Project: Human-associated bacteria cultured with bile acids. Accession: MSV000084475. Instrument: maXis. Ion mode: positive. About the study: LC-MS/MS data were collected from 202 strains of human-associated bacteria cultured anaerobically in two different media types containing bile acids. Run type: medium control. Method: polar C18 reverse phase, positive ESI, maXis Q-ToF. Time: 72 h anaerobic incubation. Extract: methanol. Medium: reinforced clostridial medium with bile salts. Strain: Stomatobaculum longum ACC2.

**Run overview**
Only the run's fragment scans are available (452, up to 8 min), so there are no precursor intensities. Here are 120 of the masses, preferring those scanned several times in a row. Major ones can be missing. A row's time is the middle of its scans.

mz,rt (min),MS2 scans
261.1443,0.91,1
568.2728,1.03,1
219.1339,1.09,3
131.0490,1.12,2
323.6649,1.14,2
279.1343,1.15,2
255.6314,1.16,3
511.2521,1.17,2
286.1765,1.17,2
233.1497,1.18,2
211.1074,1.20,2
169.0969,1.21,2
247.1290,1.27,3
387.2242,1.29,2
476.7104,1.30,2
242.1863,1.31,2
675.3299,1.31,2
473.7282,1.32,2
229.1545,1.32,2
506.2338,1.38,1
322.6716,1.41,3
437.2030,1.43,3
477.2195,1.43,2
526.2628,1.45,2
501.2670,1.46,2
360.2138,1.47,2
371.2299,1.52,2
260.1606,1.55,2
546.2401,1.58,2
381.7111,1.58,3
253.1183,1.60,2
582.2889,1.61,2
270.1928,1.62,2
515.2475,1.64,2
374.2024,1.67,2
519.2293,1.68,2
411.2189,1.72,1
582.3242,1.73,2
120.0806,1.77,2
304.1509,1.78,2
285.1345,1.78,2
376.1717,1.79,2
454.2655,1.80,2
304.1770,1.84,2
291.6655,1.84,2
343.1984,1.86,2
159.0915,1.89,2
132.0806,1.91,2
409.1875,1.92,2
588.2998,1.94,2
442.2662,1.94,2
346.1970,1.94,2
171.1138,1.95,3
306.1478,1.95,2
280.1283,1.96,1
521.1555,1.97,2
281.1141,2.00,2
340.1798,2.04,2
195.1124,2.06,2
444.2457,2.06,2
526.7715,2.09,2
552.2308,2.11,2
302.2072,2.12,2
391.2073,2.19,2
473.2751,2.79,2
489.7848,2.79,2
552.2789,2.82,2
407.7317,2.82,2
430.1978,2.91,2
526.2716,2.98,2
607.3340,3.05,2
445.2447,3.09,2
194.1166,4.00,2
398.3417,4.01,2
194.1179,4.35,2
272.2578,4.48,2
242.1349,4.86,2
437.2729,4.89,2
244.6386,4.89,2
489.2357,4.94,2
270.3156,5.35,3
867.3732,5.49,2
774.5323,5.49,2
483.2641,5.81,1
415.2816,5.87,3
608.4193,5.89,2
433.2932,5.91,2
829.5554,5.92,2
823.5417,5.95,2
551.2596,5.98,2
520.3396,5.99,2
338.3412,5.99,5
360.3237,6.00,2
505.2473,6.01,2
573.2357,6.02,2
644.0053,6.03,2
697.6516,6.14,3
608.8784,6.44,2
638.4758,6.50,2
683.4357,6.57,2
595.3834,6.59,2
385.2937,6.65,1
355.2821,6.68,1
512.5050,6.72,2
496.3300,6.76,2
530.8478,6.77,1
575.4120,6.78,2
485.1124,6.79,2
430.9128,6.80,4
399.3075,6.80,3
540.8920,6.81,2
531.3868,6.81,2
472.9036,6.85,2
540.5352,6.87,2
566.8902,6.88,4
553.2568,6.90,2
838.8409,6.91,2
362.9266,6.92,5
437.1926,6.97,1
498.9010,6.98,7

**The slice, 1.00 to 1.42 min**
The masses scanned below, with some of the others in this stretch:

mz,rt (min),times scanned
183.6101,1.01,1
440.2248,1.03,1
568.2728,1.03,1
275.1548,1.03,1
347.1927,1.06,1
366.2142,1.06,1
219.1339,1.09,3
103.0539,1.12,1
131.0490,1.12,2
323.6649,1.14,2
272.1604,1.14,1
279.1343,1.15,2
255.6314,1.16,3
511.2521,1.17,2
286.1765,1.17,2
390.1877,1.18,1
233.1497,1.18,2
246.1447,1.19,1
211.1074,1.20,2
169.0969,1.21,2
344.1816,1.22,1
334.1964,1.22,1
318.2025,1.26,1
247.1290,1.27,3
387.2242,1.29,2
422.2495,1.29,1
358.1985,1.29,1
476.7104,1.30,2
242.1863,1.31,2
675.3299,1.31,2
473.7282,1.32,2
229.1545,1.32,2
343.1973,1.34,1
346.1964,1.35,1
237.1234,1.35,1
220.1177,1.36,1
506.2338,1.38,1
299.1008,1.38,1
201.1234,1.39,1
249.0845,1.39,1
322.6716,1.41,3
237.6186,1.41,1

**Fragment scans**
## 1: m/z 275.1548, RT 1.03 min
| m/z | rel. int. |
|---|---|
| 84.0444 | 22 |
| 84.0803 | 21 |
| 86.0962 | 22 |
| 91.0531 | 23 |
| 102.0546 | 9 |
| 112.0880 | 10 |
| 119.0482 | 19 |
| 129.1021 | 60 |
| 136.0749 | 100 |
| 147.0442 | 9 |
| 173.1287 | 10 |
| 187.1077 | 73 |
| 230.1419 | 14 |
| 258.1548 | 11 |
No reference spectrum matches. No formula scored well. Small ions: 102.0546 C4H8NO2+, 86.0962 C5H12N+, 84.0803 C5H10N+, 84.0444 C4H6NO+. Often a marker: 86.0962 (leucine or isoleucine immonium), 84.0803 (lysine or pipecolate immonium), 84.0444 (glutamate or glutamine fragment); isomers are possible.

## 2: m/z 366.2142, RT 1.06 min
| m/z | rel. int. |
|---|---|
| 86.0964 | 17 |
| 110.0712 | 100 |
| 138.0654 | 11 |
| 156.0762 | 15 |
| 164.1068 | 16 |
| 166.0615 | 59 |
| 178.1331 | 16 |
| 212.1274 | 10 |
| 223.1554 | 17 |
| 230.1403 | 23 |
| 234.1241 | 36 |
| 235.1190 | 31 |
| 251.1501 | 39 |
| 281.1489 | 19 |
[M+H]+ of C17H27N5O4; a weak lead is CCC(C)C(N)C(=O)NC(Cc1cnc[nH]1)C(=O)N1CCCC1C(=O)O or something close to it.
Annotated peaks: m/z 281.1489 C14H21N2O4+ loss of C3H7N3 | m/z 251.1501 C12H19N4O2+ loss of C5H9NO2 | m/z 235.1190 C11H15N4O2+ loss of C6H13NO2 | m/z 234.1241 C12H16N3O2+ loss of C5H12N2O2 | m/z 230.1403 C12H16N5+ loss of C5H12O4 | m/z 223.1554 C11H19N4O+ loss of C6H9NO3 | m/z 212.1274 C11H18NO3+ loss of C6H10N4O | m/z 178.1331 C10H16N3+ loss of C7H12N2O4 | m/z 166.0615 C7H8N3O2+ | m/z 164.1068 C10H14NO+ | m/z 156.0762 C6H10N3O2+ | m/z 138.0654 C6H8N3O+ | m/z 110.0712 C5H8N3+ | m/z 86.0964 C5H12N+

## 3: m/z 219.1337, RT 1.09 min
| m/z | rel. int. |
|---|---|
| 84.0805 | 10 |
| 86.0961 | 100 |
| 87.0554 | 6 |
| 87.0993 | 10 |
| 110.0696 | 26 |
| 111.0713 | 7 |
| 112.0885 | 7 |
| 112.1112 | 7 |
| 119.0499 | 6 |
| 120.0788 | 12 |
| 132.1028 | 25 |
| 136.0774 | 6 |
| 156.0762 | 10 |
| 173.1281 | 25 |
Ion C9H19N2O4+, likely [M+H]+ of C9H18N2O4; structure open.
Possible structures for C9H18N2O4 [M+H]+ (probability): Serylleucine, CC(C)CC(NC(=O)C(N)CO)C(=O)O (6%) | CC(C)CC(NC(=O)C(O)CN)C(=O)O (4%) | something else (90%)
Annotated peaks: m/z 173.1281 C8H17N2O2+ loss of CH2O2 | m/z 132.1028 C6H14NO2+ loss of C3H5NO2 | m/z 119.0499 C8H7O+ | m/z 112.1112 C7H14N+ loss of C2H5NO4 | m/z 87.0554 C3H7N2O+ loss of C6H12O3 | m/z 86.0961 C5H12N+ loss of C4H7NO4 | m/z 84.0805 C5H10N+ loss of C4H9NO4

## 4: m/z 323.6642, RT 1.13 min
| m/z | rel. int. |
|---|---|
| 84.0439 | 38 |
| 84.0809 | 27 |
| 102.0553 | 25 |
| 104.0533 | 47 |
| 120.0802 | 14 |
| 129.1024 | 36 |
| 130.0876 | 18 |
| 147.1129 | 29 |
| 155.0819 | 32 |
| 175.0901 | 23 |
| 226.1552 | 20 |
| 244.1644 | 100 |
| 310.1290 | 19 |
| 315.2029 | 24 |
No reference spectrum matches. No formula scored well. Small ions: 120.0802 C8H10N+, 102.0553 C4H8NO2+, 84.0809 C5H10N+, 84.0439 C4H6NO+. Often a marker: 84.0809 (lysine or pipecolate immonium), 84.0439 (glutamate or glutamine fragment); isomers are possible.

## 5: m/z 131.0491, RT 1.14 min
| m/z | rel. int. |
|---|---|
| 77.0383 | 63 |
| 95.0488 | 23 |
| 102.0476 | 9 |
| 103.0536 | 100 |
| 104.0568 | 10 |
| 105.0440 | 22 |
The ion is C9H7O+. This scan alone may not settle the call.
Annotated peaks: m/z 103.0536 C8H7+ loss of CO | m/z 77.0383 C6H5+ loss of C3H2O

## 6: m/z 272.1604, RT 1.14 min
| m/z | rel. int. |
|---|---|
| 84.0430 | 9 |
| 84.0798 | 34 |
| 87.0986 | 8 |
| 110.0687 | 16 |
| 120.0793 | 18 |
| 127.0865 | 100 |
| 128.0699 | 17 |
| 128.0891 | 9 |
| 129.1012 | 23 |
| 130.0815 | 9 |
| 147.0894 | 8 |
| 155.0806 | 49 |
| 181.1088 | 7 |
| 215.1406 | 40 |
The ion is C12H22N3O4+. This scan alone may not settle the call.
Possible structures for C12H21N3O4 [M+H]+ (probability): Gly-Pro-Val, CC(C)C(NC(=O)C1CCCN1C(=O)CN)C(=O)O (20%) | something else (80%)
Annotated peaks: m/z 155.0806 C7H11N2O2+ loss of C5H11NO2 | m/z 128.0699 C6H10NO2+ loss of C6H12N2O2 | m/z 127.0865 C6H11N2O+ loss of C6H11NO3

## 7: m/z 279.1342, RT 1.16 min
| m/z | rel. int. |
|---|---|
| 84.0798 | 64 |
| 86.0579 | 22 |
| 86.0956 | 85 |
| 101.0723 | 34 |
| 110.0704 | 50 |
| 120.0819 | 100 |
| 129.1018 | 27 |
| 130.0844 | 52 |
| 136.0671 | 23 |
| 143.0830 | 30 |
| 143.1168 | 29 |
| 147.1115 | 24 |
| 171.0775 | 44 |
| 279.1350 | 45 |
Ion formula probably C14H19N2O4+. This scan alone may not settle the call.

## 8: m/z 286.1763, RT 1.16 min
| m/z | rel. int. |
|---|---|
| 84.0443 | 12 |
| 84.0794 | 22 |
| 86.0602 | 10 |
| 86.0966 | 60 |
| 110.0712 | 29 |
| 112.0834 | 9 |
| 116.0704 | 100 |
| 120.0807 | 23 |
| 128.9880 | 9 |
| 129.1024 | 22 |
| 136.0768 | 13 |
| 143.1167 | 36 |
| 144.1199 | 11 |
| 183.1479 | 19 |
Ion C13H24N3O4+, likely [M+H]+ of C13H23N3O4; structure open.
Possible structures for C13H23N3O4 [M+H]+ (probability): CC(C)CC(N)C(=O)NCC(=O)N1CCCC1C(=O)O (21%) | Gly-Leu-Pro, CC(C)CC(NC(=O)CN)C(=O)N1CCCC1C(=O)O (14%) | Ile-Gly-Pro, CCC(C)C(N)C(=O)NCC(=O)N1CCCC1C(=O)O (9%) | Gly-Ile-Pro, CCC(C)C(NC(=O)CN)C(=O)N1CCCC1C(=O)O (9%) | Val-Ala-Pro, CC(NC(=O)C(N)C(C)C)C(=O)N1CCCC1C(=O)O (4%) | something else (43%)
Annotated peaks: m/z 120.0807 C8H10N+ loss of C5H14N2O4 | m/z 116.0704 C5H10NO2+ loss of C8H14N2O2 | m/z 110.0712 C5H8N3+ loss of C8H16O4 | m/z 86.0966 C5H12N+ | m/z 86.0602 C4H8NO+ | m/z 84.0443 C4H6NO+

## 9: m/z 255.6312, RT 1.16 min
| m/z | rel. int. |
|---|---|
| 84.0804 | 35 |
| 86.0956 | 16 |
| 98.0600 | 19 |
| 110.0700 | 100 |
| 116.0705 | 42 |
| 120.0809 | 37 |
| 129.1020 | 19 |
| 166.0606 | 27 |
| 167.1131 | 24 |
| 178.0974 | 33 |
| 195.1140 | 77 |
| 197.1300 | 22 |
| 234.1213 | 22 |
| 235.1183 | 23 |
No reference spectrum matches. No formula scored well.

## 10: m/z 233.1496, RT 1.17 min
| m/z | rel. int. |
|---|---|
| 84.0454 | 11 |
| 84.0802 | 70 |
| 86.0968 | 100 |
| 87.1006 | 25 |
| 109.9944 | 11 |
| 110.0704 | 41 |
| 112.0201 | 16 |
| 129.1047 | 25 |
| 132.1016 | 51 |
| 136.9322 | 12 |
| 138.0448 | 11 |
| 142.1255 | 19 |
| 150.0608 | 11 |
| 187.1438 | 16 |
Ion C10H21N2O4+, likely [M+H]+ of C10H20N2O4; structure open.
Annotated peaks: m/z 187.1438 C9H19N2O2+ loss of CH2O2 | m/z 132.1016 C6H14NO2+ loss of C4H7NO2 | m/z 86.0968 C5H12N+ loss of C5H9NO4 | m/z 84.0802 C5H10N+ loss of C5H11NO4 | m/z 84.0454 C4H6NO+ loss of C6H15NO3

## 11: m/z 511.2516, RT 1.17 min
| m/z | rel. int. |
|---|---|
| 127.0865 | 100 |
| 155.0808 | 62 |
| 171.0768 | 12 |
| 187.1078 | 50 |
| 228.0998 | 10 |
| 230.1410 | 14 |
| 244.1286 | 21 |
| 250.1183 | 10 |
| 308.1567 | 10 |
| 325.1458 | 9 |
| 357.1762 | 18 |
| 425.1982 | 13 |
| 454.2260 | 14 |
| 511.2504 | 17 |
[M+H]+ of C22H34N6O8; a weak lead is CC(NC(=O)C1CCCN1C(=O)CNC(=O)C1CC(O)CN1C(=O)C1CCCN1C(=O)CN)C(=O)O or something close to it.
Annotated peaks: m/z 511.2504 precursor | m/z 357.1762 C15H25N4O6+ loss of C7H10N2O2 | m/z 325.1458 C9H21N6O7+ loss of C13H14O | m/z 308.1567 C10H22N5O6+ | m/z 250.1183 C12H16N3O3+ | m/z 244.1286 C10H18N3O4+ | m/z 187.1078 C8H15N2O3+ | m/z 171.0768 C7H11N2O3+ | m/z 155.0808 C7H11N2O2+ | m/z 127.0865 C6H11N2O+

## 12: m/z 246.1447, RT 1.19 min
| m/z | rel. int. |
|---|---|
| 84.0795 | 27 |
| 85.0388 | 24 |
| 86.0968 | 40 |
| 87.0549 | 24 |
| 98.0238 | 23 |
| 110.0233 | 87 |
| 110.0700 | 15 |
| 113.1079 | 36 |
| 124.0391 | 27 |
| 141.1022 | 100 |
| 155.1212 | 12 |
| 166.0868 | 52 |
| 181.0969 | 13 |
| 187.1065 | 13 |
[M+H]+ of C10H19N3O4; a weak lead is Asn-Leu, CC(C)CC(NC(=O)C(N)CC(N)=O)C(=O)O or something close to it.
Annotated peaks: m/z 181.0969 C9H13N2O2+ | m/z 166.0868 C9H12NO2+ | m/z 141.1022 C7H13N2O+ loss of C3H7NO3 | m/z 124.0391 C6H6NO2+ | m/z 113.1079 C6H13N2+ loss of C4H7NO4 | m/z 110.0233 C5H4NO2+ | m/z 98.0238 C4H4NO2+ loss of C6H16N2O2 | m/z 87.0549 C3H7N2O+ loss of C7H13NO3 | m/z 86.0968 C5H12N+ loss of C5H8N2O4 | m/z 85.0388 C3H5N2O+ loss of C7H15NO3

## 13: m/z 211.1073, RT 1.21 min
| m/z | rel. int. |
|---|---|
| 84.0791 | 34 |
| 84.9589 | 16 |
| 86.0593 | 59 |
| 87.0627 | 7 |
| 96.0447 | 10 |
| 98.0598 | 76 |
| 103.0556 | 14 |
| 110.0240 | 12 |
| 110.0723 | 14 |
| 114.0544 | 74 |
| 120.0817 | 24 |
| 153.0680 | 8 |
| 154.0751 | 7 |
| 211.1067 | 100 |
[M+H]+ of C10H14N2O3; a weak lead is Cyclic-Pro-hyp, O=C1C2CC(O)CN2C(=O)C2CCCN12 or something close to it.
Annotated peaks: m/z 211.1067 precursor | m/z 120.0817 C8H10N+ loss of C2H5NO3 | m/z 114.0544 C5H8NO2+ loss of C5H7NO | m/z 110.0240 C5H4NO2+ loss of C5H11NO | m/z 98.0598 C5H8NO+ loss of C5H7NO2 | m/z 96.0447 C5H6NO+ loss of C5H9NO2 | m/z 86.0593 C4H8NO+ loss of C6H7NO2

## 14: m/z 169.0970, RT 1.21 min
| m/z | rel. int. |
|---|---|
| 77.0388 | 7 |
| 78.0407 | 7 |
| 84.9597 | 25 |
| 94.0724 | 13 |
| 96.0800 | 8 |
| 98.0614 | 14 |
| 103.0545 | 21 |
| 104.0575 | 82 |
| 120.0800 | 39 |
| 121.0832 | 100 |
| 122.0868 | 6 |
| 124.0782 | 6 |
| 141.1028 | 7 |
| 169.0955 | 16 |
Ion formula probably C8H13N2O2+.

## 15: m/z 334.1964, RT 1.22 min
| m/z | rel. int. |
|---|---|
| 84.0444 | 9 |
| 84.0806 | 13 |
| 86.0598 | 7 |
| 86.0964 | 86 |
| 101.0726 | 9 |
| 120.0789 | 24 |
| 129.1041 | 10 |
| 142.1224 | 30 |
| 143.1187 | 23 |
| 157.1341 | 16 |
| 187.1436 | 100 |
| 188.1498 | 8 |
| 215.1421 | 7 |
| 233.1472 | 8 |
Ion C14H28N3O6+, likely [M+H]+ of C14H27N3O6; structure open. This scan alone may not settle the call.
Annotated peaks: m/z 187.1436 C9H19N2O2+ loss of C5H9NO4 | m/z 157.1341 C8H17N2O+ loss of C6H11NO5 | m/z 143.1187 C7H15N2O+ loss of C7H13NO5 | m/z 142.1224 C8H16NO+ loss of C6H12N2O5 | m/z 86.0964 C5H12N+ | m/z 86.0598 C4H8NO+ | m/z 84.0806 C5H10N+ | m/z 84.0444 C4H6NO+

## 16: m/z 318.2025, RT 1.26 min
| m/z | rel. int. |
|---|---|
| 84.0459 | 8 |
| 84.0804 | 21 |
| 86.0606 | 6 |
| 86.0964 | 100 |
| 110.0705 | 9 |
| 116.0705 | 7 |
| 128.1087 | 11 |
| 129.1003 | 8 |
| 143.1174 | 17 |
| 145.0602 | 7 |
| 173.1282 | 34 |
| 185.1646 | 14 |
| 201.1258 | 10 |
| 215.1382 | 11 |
Ion C14H28N3O5+, likely [M+H]+ of C14H27N3O5; structure open.
Possible structures for C14H27N3O5 [M+H]+ (probability): Val-Leu-Ser, CC(C)CC(NC(=O)C(N)C(C)C)C(=O)NC(CO)C(=O)O (7%) | Leu-Ser-Val, CC(C)CC(N)C(=O)NC(CO)C(=O)NC(C(=O)O)C(C)C (4%) | Ser-Leu-Val, CC(C)CC(NC(=O)C(N)CO)C(=O)NC(C(=O)O)C(C)C (4%) | Val-Ile-Ser, CCC(C)C(NC(=O)C(N)C(C)C)C(=O)NC(CO)C(=O)O (3%) | something else (82%)
Annotated peaks: m/z 215.1382 C10H19N2O3+ loss of C4H9NO2 | m/z 185.1646 C10H21N2O+ loss of C4H7NO4 | m/z 173.1282 C8H17N2O2+ loss of C6H11NO3 | m/z 145.0602 C5H9N2O3+ loss of C9H19NO2 | m/z 143.1174 C7H15N2O+ loss of C7H13NO4 | m/z 116.0705 C5H10NO2+ | m/z 110.0705 C5H8N3+ | m/z 86.0964 C5H12N+ | m/z 86.0606 C4H8NO+ | m/z 84.0804 C5H10N+

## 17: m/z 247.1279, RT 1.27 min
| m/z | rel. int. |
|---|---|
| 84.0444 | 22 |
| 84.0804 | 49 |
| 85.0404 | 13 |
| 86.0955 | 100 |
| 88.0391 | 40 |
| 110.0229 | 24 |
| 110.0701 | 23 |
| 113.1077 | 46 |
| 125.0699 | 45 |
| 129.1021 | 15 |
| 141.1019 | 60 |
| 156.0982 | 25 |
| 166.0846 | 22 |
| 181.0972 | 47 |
[M+H]+ of C10H18N2O5; a weak lead is aspartylleucine, CC(C)CC(NC(=O)C(N)CC(=O)O)C(=O)O or something close to it. Likely class: Carboxylic acids and derivatives.
Annotated peaks: m/z 181.0972 C9H13N2O2+ | m/z 141.1019 C7H13N2O+ loss of C3H6O4 | m/z 113.1077 C6H13N2+ loss of C4H6O5 | m/z 110.0229 C5H4NO2+ | m/z 88.0391 C3H6NO2+ loss of C7H13NO3 | m/z 86.0955 C5H12N+ loss of C5H7NO5 | m/z 85.0404 C3H5N2O+ loss of C7H14O4 | m/z 84.0804 C5H10N+ loss of C5H9NO5 | m/z 84.0444 C4H6NO+ loss of C6H13NO4

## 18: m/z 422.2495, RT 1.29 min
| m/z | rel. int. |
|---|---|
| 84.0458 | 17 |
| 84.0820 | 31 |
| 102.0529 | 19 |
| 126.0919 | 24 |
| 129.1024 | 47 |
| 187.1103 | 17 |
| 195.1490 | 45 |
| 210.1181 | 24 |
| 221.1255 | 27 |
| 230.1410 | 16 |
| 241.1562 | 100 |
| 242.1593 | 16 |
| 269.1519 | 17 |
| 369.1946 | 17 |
Ion C18H36N3O8+, likely [M+H]+ of C18H35N3O8; structure open. This scan alone may not settle the call.
Annotated peaks: m/z 241.1562 C15H19N3+• | m/z 230.1410 C14H18N2O+• | m/z 195.1490 C11H19N2O+ | m/z 187.1103 C11H13N3+• | m/z 126.0919 C7H12NO+

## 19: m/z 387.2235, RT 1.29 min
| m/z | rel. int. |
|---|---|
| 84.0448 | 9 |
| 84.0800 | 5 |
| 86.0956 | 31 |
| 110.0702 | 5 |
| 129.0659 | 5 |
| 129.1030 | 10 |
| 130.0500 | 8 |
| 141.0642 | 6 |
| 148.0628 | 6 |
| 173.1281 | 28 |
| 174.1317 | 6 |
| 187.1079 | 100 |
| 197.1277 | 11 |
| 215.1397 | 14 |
Ion formula probably C17H31N4O6+.
Annotated peaks: m/z 215.1397 C10H19N2O3+ loss of C7H12N2O3 | m/z 197.1277 C10H17N2O2+ loss of C7H14N2O4 | m/z 187.1079 C8H15N2O3+ | m/z 173.1281 C8H17N2O2+ | m/z 130.0500 C5H8NO3+ | m/z 129.0659 C5H9N2O2+ | m/z 86.0956 C5H12N+ | m/z 84.0800 C5H10N+ | m/z 84.0448 C4H6NO+

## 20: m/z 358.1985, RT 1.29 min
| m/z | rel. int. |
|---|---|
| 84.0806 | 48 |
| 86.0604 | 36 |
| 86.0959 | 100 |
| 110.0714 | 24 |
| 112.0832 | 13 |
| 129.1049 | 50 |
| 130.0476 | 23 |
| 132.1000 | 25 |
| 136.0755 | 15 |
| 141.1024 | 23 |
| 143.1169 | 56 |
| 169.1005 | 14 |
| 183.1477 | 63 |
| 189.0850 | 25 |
Ion formula probably C16H28N3O6+. This scan alone may not settle the call.
Annotated peaks: m/z 169.1005 C13H13+ | m/z 143.1169 C7H15N2O+ | m/z 141.1024 C7H13N2O+ | m/z 136.0755 C8H10NO+ | m/z 110.0714 C5H8N3+ | m/z 86.0959 C5H12N+ | m/z 86.0604 C4H8NO+ | m/z 84.0806 C5H10N+

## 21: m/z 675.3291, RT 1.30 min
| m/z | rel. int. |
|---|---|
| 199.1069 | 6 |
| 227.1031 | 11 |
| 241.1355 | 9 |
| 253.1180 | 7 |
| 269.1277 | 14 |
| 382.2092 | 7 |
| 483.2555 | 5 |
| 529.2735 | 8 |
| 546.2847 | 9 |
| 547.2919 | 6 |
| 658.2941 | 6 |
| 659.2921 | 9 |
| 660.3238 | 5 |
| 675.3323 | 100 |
Ion C27H47N8O12+, likely [M+H]+ of C27H46N8O12; structure open. This scan alone may not settle the call.
Possible structures for C27H46N8O12 [M+H]+ (probability): CC(C)CC(NC(=O)C(CCC(=O)O)NC(=O)C(N)CCCN=C(N)N)C(=O)NC(CCC(=O)O)C(=O)NC(CCC(=O)O)C(=O)O (12%) | CCC(C)C(NC(=O)C(CCC(=O)O)NC(=O)C(N)CCCNC(=N)N)C(=O)NC(CCC(=O)O)C(=O)NC(CCC(=O)O)C(=O)O (in silico) (3%) | something else (85%)
Annotated peaks: m/z 675.3323 precursor | m/z 547.2919 C19H43N6O12+ loss of C8H4N2 | m/z 529.2735 C21H37N8O8+ loss of C6H10O4 | m/z 269.1277 C16H17N2O2+ | m/z 253.1180 C12H17N2O4+ | m/z 199.1069 C9H15N2O3+

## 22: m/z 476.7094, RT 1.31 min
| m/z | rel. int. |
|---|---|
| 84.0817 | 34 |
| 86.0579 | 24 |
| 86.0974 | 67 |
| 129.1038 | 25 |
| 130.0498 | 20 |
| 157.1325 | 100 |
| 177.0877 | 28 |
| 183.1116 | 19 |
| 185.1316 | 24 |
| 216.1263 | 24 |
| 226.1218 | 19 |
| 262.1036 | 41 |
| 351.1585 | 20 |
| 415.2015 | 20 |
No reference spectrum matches. No formula scored well. Small ions: 130.0498 C5H8NO3+, 84.0817 C5H10N+. Often a marker: 84.0817 (lysine or pipecolate immonium); isomers are possible.

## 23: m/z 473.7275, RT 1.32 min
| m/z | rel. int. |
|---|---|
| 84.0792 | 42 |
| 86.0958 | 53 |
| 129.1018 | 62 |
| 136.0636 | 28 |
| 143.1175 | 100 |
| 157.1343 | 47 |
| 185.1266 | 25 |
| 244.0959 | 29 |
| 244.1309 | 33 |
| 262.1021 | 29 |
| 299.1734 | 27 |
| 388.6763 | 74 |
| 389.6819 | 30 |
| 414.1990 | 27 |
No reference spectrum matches. No formula scored well. Small ions: 157.1343 C8H17N2O+, 86.0958 C5H12N+. Often a marker: 86.0958 (leucine or isoleucine immonium); isomers are possible.

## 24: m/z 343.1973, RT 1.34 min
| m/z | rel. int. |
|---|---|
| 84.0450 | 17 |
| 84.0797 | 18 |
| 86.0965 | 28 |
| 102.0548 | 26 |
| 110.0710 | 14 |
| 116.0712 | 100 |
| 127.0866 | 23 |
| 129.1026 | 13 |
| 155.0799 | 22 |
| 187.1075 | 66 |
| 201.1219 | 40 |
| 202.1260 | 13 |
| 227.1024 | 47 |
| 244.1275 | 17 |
Ion C15H27N4O5+, likely [M+H]+ of C15H26N4O5; structure open.
Annotated peaks: m/z 227.1024 C10H15N2O4+ loss of C5H12N2O | m/z 187.1075 C8H15N2O3+ loss of C7H12N2O2 | m/z 127.0866 C6H11N2O+ | m/z 116.0712 C5H10NO2+ | m/z 110.0710 C5H8N3+ | m/z 102.0548 C4H8NO2+ | m/z 86.0965 C5H12N+ | m/z 84.0450 C4H6NO+

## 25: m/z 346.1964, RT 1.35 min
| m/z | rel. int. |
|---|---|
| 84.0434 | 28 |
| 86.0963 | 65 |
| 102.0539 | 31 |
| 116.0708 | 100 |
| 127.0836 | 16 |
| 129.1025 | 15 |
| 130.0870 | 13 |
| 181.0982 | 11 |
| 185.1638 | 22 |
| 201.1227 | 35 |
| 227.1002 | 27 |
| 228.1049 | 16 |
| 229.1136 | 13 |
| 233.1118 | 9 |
Ion C15H28N3O6+, likely [M+H]+ of C15H27N3O6; structure open.
Annotated peaks: m/z 233.1118 C9H17N2O5+ loss of C6H11NO | m/z 201.1227 C9H17N2O3+ loss of C6H11NO3 | m/z 185.1638 C10H21N2O+ loss of C5H7NO5 | m/z 181.0982 C9H13N2O2+ loss of C6H15NO4 | m/z 130.0870 C6H12NO2+ | m/z 116.0708 C5H10NO2+ | m/z 102.0539 C4H8NO2+ | m/z 86.0963 C5H12N+ | m/z 84.0434 C4H6NO+

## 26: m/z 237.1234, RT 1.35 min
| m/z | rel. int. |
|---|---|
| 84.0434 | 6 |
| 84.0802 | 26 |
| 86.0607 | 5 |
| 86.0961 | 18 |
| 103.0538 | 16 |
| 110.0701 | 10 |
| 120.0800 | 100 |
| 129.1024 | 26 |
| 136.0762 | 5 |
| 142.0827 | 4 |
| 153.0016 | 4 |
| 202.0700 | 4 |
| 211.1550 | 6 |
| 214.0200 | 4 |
Ion C12H17N2O3+, likely [M+H]+ of C12H16N2O3; structure open. Likely class: Carboxylic acids and derivatives.
Annotated peaks: m/z 136.0762 C8H10NO+ loss of C4H7NO2 | m/z 120.0800 C8H10N+ loss of C4H7NO3 | m/z 103.0538 C8H7+ loss of C4H10N2O3 | m/z 86.0961 C5H12N+ loss of C7H5NO3 | m/z 86.0607 C4H8NO+ loss of C8H9NO2 | m/z 84.0802 C5H10N+ loss of C7H7NO3 | m/z 84.0434 C4H6NO+ loss of C8H11NO2

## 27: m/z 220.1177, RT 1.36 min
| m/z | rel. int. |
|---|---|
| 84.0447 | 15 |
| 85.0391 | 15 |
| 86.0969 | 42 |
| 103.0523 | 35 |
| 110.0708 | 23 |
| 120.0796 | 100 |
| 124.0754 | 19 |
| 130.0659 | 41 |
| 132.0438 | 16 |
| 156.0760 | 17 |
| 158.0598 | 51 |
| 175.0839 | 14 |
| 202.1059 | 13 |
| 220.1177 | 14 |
The ion is C9H18NO5+. This scan alone may not settle the call.

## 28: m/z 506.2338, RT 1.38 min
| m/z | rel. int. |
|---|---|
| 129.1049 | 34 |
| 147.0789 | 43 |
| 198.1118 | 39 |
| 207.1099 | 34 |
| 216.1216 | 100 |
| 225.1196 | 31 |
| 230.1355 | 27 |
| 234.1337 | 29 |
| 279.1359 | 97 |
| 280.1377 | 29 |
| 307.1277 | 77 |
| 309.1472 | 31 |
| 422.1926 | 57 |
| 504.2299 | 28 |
Ion formula probably C21H36N3O11+. This scan alone may not settle the call.
Annotated peaks: m/z 422.1926 C20H28N3O7+ | m/z 234.1337 C10H20NO5+ | m/z 198.1118 C10H16NO3+ | m/z 147.0789 C8H9N3+•

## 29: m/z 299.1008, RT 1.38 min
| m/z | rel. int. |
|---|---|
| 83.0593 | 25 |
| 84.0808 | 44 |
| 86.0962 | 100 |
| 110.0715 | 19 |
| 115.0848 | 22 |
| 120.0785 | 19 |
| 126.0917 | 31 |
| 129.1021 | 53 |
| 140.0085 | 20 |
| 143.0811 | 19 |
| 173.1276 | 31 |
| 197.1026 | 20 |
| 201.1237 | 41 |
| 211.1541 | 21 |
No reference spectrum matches. No formula scored well. Precursor loses H3PO4 to 201.1237. Small ions: 143.0811 C6H11N2O2+, 126.0917 C7H12NO+, 86.0962 C5H12N+, 84.0808 C5H10N+. Often a marker: 86.0962 (leucine or isoleucine immonium), 84.0808 (lysine or pipecolate immonium); isomers are possible.

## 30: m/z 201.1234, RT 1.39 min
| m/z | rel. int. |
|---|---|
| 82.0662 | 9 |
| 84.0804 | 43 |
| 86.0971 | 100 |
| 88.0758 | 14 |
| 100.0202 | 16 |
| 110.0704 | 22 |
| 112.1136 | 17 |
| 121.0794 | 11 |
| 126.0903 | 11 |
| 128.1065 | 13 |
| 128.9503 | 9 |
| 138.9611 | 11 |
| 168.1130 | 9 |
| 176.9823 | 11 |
Ion C9H17N2O3+, likely [M+H]+ of C9H16N2O3; structure open.
Possible structures for C9H16N2O3 [M+H]+ (probability): CC(C)CC1N=C(O)C(CO)N=C1O (7%) | CCN1C(=O)N(CCO)C(=O)C1(C)C (in silico) (4%) | something else (89%)
Annotated peaks: m/z 128.1065 C7H14NO+ loss of C2H3NO2 | m/z 126.0903 C7H12NO+ loss of C2H5NO2 | m/z 88.0758 C4H10NO+ loss of C5H7NO2 | m/z 86.0971 C5H12N+ loss of C4H5NO3 | m/z 84.0804 C5H10N+ loss of C4H7NO3

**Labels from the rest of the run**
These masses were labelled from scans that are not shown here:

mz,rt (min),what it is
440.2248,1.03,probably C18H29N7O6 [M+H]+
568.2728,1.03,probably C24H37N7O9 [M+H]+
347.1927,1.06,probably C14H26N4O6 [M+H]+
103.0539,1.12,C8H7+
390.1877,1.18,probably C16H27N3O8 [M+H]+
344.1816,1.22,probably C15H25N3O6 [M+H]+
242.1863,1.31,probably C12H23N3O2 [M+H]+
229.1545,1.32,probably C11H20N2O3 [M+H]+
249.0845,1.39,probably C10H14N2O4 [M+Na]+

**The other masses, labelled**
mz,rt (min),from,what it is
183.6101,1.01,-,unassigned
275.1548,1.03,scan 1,unassigned
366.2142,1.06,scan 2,"tentatively CCC(C)C(N)C(=O)NC(Cc1cnc[nH]1)C(=O)N1CCCC1C(=O)O or an isomer, C17H27N5O4 [M+H]+"
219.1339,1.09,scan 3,probably C9H18N2O4 [M+H]+
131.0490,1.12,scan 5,probably C9H7O+
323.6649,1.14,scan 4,unassigned
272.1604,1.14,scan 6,probably C12H22N3O4+
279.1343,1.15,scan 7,tentatively C14H19N2O4+
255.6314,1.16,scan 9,unassigned
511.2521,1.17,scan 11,"tentatively CC(NC(=O)C1CCCN1C(=O)CNC(=O)C1CC(O)CN1C(=O)C1CCCN1C(=O)CN)C(=O)O or an isomer, C22H34N6O8 [M+H]+"
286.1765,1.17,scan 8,probably C13H23N3O4 [M+H]+
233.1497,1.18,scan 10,probably C10H20N2O4 [M+H]+
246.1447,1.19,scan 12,"tentatively Asn-Leu or an isomer, C10H19N3O4 [M+H]+"
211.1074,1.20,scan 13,"tentatively Cyclic-Pro-hyp or an isomer, C10H14N2O3 [M+H]+"
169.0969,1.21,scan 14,tentatively C8H13N2O2+
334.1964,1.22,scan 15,probably C14H27N3O6 [M+H]+
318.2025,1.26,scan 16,probably C14H27N3O5 [M+H]+
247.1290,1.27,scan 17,"tentatively aspartylleucine or an isomer, C10H18N2O5 [M+H]+"
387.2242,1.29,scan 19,tentatively C17H31N4O6+
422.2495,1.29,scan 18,probably C18H35N3O8 [M+H]+
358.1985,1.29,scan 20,tentatively C16H28N3O6+
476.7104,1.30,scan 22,unassigned
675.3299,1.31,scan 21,probably C27H46N8O12 [M+H]+
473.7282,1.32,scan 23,unassigned
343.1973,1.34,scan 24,probably C15H26N4O5 [M+H]+
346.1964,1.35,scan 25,probably C15H27N3O6 [M+H]+
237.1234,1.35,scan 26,probably C12H16N2O3 [M+H]+
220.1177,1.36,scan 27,probably C9H18NO5+
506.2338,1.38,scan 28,tentatively C21H36N3O11+
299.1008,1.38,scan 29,unassigned
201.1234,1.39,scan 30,probably C9H16N2O3 [M+H]+
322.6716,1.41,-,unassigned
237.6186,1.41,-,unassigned